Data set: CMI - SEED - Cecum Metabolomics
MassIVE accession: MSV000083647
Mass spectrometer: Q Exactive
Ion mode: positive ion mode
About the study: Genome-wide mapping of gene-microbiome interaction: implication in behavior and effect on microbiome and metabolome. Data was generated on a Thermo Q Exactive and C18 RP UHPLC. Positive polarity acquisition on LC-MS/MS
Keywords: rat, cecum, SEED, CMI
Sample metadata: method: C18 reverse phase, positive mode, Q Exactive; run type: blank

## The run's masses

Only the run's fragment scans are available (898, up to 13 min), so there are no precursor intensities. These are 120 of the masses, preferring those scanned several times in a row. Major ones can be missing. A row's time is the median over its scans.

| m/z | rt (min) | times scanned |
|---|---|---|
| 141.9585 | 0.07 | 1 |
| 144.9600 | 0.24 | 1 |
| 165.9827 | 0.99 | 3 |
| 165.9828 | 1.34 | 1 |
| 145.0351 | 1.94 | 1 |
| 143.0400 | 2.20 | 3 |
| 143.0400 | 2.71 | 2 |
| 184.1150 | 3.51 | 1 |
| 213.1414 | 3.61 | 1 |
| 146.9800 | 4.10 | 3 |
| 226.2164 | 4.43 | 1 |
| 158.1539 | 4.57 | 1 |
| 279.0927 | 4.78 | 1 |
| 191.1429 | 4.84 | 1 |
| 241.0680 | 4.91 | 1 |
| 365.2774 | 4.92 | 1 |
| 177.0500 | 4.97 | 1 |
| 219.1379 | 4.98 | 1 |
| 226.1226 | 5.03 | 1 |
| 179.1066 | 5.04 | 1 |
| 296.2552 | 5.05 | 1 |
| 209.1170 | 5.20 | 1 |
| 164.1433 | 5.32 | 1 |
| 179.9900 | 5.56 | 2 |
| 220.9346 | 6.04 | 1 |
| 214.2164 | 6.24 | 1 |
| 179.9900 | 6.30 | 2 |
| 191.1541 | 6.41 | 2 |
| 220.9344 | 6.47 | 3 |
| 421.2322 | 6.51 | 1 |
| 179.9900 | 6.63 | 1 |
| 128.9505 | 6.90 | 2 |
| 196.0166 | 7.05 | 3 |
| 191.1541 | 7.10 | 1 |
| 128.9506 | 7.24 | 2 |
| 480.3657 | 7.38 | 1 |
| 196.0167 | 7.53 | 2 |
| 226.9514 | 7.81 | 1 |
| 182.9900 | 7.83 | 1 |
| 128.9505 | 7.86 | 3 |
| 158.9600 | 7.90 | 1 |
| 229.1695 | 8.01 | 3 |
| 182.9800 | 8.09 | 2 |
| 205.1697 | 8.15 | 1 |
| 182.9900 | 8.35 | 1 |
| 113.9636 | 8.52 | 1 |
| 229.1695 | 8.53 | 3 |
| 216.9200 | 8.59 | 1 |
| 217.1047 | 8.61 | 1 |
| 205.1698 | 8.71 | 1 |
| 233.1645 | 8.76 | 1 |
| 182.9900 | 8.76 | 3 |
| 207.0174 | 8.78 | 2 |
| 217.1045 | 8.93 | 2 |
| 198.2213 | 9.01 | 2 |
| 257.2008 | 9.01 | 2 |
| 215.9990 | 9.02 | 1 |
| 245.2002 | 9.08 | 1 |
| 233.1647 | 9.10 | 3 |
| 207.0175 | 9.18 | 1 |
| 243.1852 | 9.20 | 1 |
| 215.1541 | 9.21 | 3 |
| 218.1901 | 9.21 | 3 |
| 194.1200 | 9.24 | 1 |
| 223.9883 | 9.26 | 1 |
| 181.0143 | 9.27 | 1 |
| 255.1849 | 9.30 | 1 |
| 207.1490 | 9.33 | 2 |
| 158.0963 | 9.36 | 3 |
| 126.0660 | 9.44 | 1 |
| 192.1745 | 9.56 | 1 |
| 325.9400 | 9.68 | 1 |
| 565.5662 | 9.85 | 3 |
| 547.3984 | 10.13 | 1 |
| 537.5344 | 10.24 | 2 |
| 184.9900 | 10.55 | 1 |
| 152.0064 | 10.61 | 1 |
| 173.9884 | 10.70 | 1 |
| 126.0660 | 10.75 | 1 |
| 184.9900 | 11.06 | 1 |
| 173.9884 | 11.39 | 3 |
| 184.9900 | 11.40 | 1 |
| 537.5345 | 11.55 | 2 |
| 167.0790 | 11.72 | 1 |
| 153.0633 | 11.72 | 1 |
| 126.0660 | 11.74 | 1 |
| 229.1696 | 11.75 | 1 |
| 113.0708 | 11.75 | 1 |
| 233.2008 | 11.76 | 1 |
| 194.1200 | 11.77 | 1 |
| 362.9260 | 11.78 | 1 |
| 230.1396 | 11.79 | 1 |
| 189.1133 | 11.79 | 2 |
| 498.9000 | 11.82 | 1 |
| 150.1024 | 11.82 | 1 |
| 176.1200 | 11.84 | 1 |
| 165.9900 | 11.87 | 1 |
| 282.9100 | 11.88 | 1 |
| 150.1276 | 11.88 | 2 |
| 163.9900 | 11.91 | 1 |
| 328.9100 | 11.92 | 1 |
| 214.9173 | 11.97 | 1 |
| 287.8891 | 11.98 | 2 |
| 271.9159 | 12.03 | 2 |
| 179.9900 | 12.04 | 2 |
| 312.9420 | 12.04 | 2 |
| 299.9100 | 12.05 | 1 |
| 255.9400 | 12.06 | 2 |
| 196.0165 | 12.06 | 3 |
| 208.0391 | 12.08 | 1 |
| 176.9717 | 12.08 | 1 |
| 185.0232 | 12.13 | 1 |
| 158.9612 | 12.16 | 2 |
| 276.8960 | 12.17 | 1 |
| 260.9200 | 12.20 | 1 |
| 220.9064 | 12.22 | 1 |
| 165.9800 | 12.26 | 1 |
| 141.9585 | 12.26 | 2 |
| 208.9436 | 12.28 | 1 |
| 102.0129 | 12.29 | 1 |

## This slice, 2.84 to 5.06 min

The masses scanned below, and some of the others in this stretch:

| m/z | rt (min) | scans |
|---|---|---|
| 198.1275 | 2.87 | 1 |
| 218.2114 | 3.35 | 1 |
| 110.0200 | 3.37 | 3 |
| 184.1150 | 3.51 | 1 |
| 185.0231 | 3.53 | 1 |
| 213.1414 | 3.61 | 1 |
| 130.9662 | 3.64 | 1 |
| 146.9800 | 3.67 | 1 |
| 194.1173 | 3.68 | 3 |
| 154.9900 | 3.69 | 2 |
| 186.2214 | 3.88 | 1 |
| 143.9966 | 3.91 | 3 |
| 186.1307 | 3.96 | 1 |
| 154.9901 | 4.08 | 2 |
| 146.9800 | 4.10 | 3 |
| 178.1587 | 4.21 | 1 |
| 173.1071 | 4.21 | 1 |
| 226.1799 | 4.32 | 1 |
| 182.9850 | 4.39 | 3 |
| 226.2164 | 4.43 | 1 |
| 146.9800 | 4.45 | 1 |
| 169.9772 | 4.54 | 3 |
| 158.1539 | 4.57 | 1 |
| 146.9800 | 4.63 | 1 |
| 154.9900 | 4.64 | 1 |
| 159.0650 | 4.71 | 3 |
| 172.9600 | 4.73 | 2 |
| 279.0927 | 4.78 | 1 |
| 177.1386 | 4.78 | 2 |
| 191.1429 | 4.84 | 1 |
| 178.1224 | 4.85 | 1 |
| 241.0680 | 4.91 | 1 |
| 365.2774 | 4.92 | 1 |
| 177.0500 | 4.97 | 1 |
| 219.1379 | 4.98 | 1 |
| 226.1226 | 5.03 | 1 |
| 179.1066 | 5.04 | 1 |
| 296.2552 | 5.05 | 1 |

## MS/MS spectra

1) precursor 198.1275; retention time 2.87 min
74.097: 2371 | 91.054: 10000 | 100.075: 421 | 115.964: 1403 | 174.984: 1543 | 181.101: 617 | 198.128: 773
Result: Composition C14H16N+; not identified further. Likely class: Benzene and substituted derivatives.
Fragment ions: 91.054: C7H7+; 181.101: C14H13+ (loss of NH3); 198.128: C14H16N+ (precursor)

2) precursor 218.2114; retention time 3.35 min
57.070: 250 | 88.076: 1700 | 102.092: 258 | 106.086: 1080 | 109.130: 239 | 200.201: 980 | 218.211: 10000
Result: Composition C12H28NO2+; not identified further.
Fragment ions: 57.070: C4H9+; 200.201: C12H26NO+ (loss of H2O); 218.211: C12H28NO2+ (precursor)

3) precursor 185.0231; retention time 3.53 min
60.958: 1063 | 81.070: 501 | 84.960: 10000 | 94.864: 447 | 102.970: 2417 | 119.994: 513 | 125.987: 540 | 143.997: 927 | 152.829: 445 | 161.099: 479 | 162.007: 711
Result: Likely inorganic or metal-containing ion.

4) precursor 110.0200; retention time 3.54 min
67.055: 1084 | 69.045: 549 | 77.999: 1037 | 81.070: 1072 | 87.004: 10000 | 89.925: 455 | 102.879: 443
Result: Likely inorganic or metal-containing ion. A better scan would help confirm this.

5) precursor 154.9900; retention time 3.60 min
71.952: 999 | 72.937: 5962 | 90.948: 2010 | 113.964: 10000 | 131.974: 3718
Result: Likely inorganic or metal-containing ion.

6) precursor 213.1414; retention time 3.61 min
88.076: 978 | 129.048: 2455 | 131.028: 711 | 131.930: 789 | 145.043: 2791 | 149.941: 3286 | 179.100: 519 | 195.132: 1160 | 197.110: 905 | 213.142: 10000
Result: Losses from the precursor: H2O to 195.132. No confident formula. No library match.

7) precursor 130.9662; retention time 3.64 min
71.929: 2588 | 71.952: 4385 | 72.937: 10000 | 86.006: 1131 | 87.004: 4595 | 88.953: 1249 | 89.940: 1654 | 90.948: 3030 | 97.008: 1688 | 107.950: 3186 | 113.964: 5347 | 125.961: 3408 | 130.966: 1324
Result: Likely inorganic or metal-containing ion.

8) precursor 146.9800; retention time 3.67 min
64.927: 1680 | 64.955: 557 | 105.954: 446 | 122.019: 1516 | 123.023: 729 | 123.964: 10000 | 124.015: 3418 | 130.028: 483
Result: Likely inorganic or metal-containing ion. A better scan would help confirm this.

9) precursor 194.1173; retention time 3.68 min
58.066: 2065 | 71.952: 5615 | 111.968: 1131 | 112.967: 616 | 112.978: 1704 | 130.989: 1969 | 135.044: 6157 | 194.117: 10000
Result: Ion C11H16NO2+, likely [M]+ of C11H16NO2; structure open.

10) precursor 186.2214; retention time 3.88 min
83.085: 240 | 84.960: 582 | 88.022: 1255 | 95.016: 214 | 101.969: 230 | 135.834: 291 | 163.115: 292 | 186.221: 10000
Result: Tentative composition C12H28N+.

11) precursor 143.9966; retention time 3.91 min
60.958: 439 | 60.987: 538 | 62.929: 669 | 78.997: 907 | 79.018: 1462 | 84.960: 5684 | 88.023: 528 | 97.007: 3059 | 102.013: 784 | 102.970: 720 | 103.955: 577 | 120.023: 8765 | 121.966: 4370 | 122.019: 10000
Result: Likely inorganic or metal-containing ion. A better scan would help confirm this.

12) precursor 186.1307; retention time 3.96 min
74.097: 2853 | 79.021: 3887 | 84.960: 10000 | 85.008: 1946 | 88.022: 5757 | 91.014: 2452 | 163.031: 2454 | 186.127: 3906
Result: Tentative composition C10H20NS+. A better scan would help confirm this.

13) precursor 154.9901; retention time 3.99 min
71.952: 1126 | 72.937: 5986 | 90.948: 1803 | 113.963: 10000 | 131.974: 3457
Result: Likely inorganic or metal-containing ion.

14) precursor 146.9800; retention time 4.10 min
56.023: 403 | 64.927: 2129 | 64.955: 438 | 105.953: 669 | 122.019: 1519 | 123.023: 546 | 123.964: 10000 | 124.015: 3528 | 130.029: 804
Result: Likely inorganic or metal-containing ion. A better scan would help confirm this.

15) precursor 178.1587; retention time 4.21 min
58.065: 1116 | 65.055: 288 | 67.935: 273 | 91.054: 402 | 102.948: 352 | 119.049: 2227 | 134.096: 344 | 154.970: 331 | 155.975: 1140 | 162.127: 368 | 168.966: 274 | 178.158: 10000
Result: Tentative composition C12H20N+.

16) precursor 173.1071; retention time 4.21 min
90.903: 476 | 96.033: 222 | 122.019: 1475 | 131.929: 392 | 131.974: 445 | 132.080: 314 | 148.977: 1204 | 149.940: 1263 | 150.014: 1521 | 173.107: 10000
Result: Composition C11H13N2+; not identified further. A better scan would help confirm this.

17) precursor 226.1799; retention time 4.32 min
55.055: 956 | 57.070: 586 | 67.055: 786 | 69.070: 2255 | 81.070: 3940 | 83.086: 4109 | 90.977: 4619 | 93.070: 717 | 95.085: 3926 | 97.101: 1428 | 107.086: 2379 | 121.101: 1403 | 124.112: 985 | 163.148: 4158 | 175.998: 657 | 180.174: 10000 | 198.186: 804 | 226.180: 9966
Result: Composition C13H24NO2+; not identified further.
Fragment ions: 55.055: C4H7+; 57.070: C4H9+; 67.055: C5H7+; 69.070: C5H9+; 81.070: C6H9+; 83.086: C6H11+; 93.070: C7H9+; 95.085: C7H11+; 97.101: C7H13+; 107.086: C8H11+; 121.101: C9H13+; 124.112: C8H14N+; 163.148: C12H19+ (loss of CH5NO2); 180.174: C12H22N+ (loss of CH2O2); 198.186: C12H24NO+ (loss of CO); 226.180: C13H24NO2+ (precursor)

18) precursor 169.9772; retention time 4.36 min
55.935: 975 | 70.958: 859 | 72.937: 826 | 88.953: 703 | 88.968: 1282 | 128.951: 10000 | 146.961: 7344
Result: Likely inorganic or metal-containing ion.

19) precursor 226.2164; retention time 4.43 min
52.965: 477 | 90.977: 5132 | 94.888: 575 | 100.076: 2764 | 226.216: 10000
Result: Composition C14H28NO+; not identified further. A better scan would help confirm this.

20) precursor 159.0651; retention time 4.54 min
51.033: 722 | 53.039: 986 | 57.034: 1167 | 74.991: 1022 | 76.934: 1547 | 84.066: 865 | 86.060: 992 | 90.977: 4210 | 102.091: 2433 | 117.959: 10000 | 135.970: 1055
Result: Likely inorganic or metal-containing ion.

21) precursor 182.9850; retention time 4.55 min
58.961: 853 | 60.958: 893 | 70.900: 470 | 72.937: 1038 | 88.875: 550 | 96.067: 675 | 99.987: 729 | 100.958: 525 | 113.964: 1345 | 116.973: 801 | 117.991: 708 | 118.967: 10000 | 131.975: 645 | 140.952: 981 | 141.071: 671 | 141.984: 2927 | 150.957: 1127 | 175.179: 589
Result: Likely inorganic or metal-containing ion.

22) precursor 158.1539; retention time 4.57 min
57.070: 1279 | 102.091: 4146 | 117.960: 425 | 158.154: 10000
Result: Ion C9H20NO+, likely [M+H]+ of C9H19NO; structure open.
Fragment ions: 57.070: C4H9+; 102.091: C5H12NO+ (loss of C4H8); 158.154: C9H20NO+ (precursor)

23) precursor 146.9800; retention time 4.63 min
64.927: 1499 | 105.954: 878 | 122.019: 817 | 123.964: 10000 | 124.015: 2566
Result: Likely inorganic or metal-containing ion. A better scan would help confirm this.

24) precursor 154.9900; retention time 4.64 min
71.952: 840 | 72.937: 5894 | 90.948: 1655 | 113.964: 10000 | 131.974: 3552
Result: Likely inorganic or metal-containing ion.

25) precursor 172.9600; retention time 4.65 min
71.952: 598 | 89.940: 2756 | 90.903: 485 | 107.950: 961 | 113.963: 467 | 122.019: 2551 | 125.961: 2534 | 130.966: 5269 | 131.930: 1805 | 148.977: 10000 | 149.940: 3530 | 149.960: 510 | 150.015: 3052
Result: Likely inorganic or metal-containing ion.

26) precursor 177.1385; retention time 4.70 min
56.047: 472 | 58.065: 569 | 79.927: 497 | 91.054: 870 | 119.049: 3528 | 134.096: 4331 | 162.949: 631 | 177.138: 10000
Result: Ion C11H17N2+, likely [M+H]+ of C11H16N2; structure open.
Fragment ions: 58.065: C3H8N+; 91.054: C7H7+ (loss of C4H10N2); 134.096: C9H12N+ (loss of C2H5N); 177.138: C11H17N2+ (precursor)
Possible structures for C11H16N2 [M+H]+ (probability): 1-(3-Methylphenyl)piperazine, Cc1cccc(N2CCNCC2)c1: 0.20; 1-(4-methylphenyl)piperazine, Cc1ccc(N2CCNCC2)cc1: 0.05; Ortho-Methylphenylpiperazine, Cc1ccccc1N1CCNCC1: 0.03; 1-methyl-3-phenylpiperazine, CN1CCNC(c2ccccc2)C1: 0.03; other: 0.69

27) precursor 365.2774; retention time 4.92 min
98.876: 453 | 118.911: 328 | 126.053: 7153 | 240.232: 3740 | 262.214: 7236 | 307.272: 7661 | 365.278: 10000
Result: Lauramidopropyl betaine, CCCCCCCCCCCC(=O)NCCC[N+](C)(C)CC(=O)[O-] or a close isomer (C19H38N2O3, [M+Na]+).
Fragment ions: 126.053: C4H9NNaO2+; 240.232: C15H30NO+; 262.214: C15H29NNaO+; 307.272: C17H36N2NaO+ (loss of C2H2O2); 365.278: C19H38N2NaO3+ (precursor)

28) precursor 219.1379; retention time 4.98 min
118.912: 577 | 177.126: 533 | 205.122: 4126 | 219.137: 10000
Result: Composition C14H19O2+; not identified further.
Fragment ions: 205.122: C13H17O2+ (loss of CH2); 219.137: C14H19O2+ (precursor)

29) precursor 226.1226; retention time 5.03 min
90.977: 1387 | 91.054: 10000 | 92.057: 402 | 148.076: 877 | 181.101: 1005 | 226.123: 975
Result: Composition C15H16NO+; not identified further.
Fragment ions: 91.054: C7H7+; 148.076: C9H10NO+ (loss of C6H6); 181.101: C14H13+ (loss of CH3NO); 226.123: C15H16NO+ (precursor)

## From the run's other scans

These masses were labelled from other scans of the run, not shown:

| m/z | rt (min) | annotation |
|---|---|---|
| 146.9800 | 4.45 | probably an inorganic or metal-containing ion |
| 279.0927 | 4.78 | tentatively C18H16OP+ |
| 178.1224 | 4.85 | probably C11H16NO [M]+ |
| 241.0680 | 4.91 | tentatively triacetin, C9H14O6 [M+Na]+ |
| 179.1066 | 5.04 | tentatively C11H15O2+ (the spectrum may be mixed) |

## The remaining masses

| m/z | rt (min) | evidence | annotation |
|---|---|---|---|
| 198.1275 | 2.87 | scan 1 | C14H16N+ |
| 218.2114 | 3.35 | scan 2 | C12H28NO2+ |
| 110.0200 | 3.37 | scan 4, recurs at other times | probably an inorganic or metal-containing ion (perhaps background, or a peak's tail) |
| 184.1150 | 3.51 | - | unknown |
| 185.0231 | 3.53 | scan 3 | probably an inorganic or metal-containing ion |
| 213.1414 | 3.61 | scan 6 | unknown |
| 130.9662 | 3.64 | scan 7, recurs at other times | probably an inorganic or metal-containing ion (perhaps background, or a peak's tail) |
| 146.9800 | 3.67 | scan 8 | probably an inorganic or metal-containing ion |
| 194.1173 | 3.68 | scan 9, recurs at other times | probably C11H16NO2 [M]+ (perhaps background, or a peak's tail) |
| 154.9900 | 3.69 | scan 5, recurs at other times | probably an inorganic or metal-containing ion (perhaps background, or a peak's tail) |
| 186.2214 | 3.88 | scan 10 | tentatively C12H28N+ |
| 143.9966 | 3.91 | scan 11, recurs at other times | probably an inorganic or metal-containing ion (perhaps background, or a peak's tail) |
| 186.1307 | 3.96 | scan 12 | tentatively C10H20NS+ |
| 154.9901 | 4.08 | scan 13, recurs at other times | probably an inorganic or metal-containing ion (perhaps background, or a peak's tail) |
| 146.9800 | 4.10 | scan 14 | probably an inorganic or metal-containing ion |
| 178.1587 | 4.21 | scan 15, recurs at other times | tentatively C12H20N+ (perhaps background, or a peak's tail) |
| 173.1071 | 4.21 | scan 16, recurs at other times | probably C11H13N2+ (perhaps background, or a peak's tail) |
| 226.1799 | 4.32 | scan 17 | C13H24NO2+ |
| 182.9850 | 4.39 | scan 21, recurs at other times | probably an inorganic or metal-containing ion (perhaps background, or a peak's tail) |
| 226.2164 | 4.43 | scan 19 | probably C14H28NO+ |
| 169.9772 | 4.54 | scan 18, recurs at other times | probably an inorganic or metal-containing ion (perhaps background, or a peak's tail) |
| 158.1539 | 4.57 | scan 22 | probably C9H19NO [M+H]+ |
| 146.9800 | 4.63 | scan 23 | probably an inorganic or metal-containing ion |
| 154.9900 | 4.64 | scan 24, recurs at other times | probably an inorganic or metal-containing ion (perhaps background, or a peak's tail) |
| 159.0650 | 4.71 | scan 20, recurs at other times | probably an inorganic or metal-containing ion (perhaps background, or a peak's tail) |
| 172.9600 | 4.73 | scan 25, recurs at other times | probably an inorganic or metal-containing ion (perhaps background, or a peak's tail) |
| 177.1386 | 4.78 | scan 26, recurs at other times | probably C11H16N2 [M+H]+ (perhaps background, or a peak's tail) |
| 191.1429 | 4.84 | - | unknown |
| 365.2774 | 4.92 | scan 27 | Lauramidopropyl betaine or an isomer, C19H38N2O3 [M+Na]+, usually a lab contaminant |
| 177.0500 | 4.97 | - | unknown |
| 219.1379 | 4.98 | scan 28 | C14H19O2+ |
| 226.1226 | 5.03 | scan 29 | C15H16NO+ |
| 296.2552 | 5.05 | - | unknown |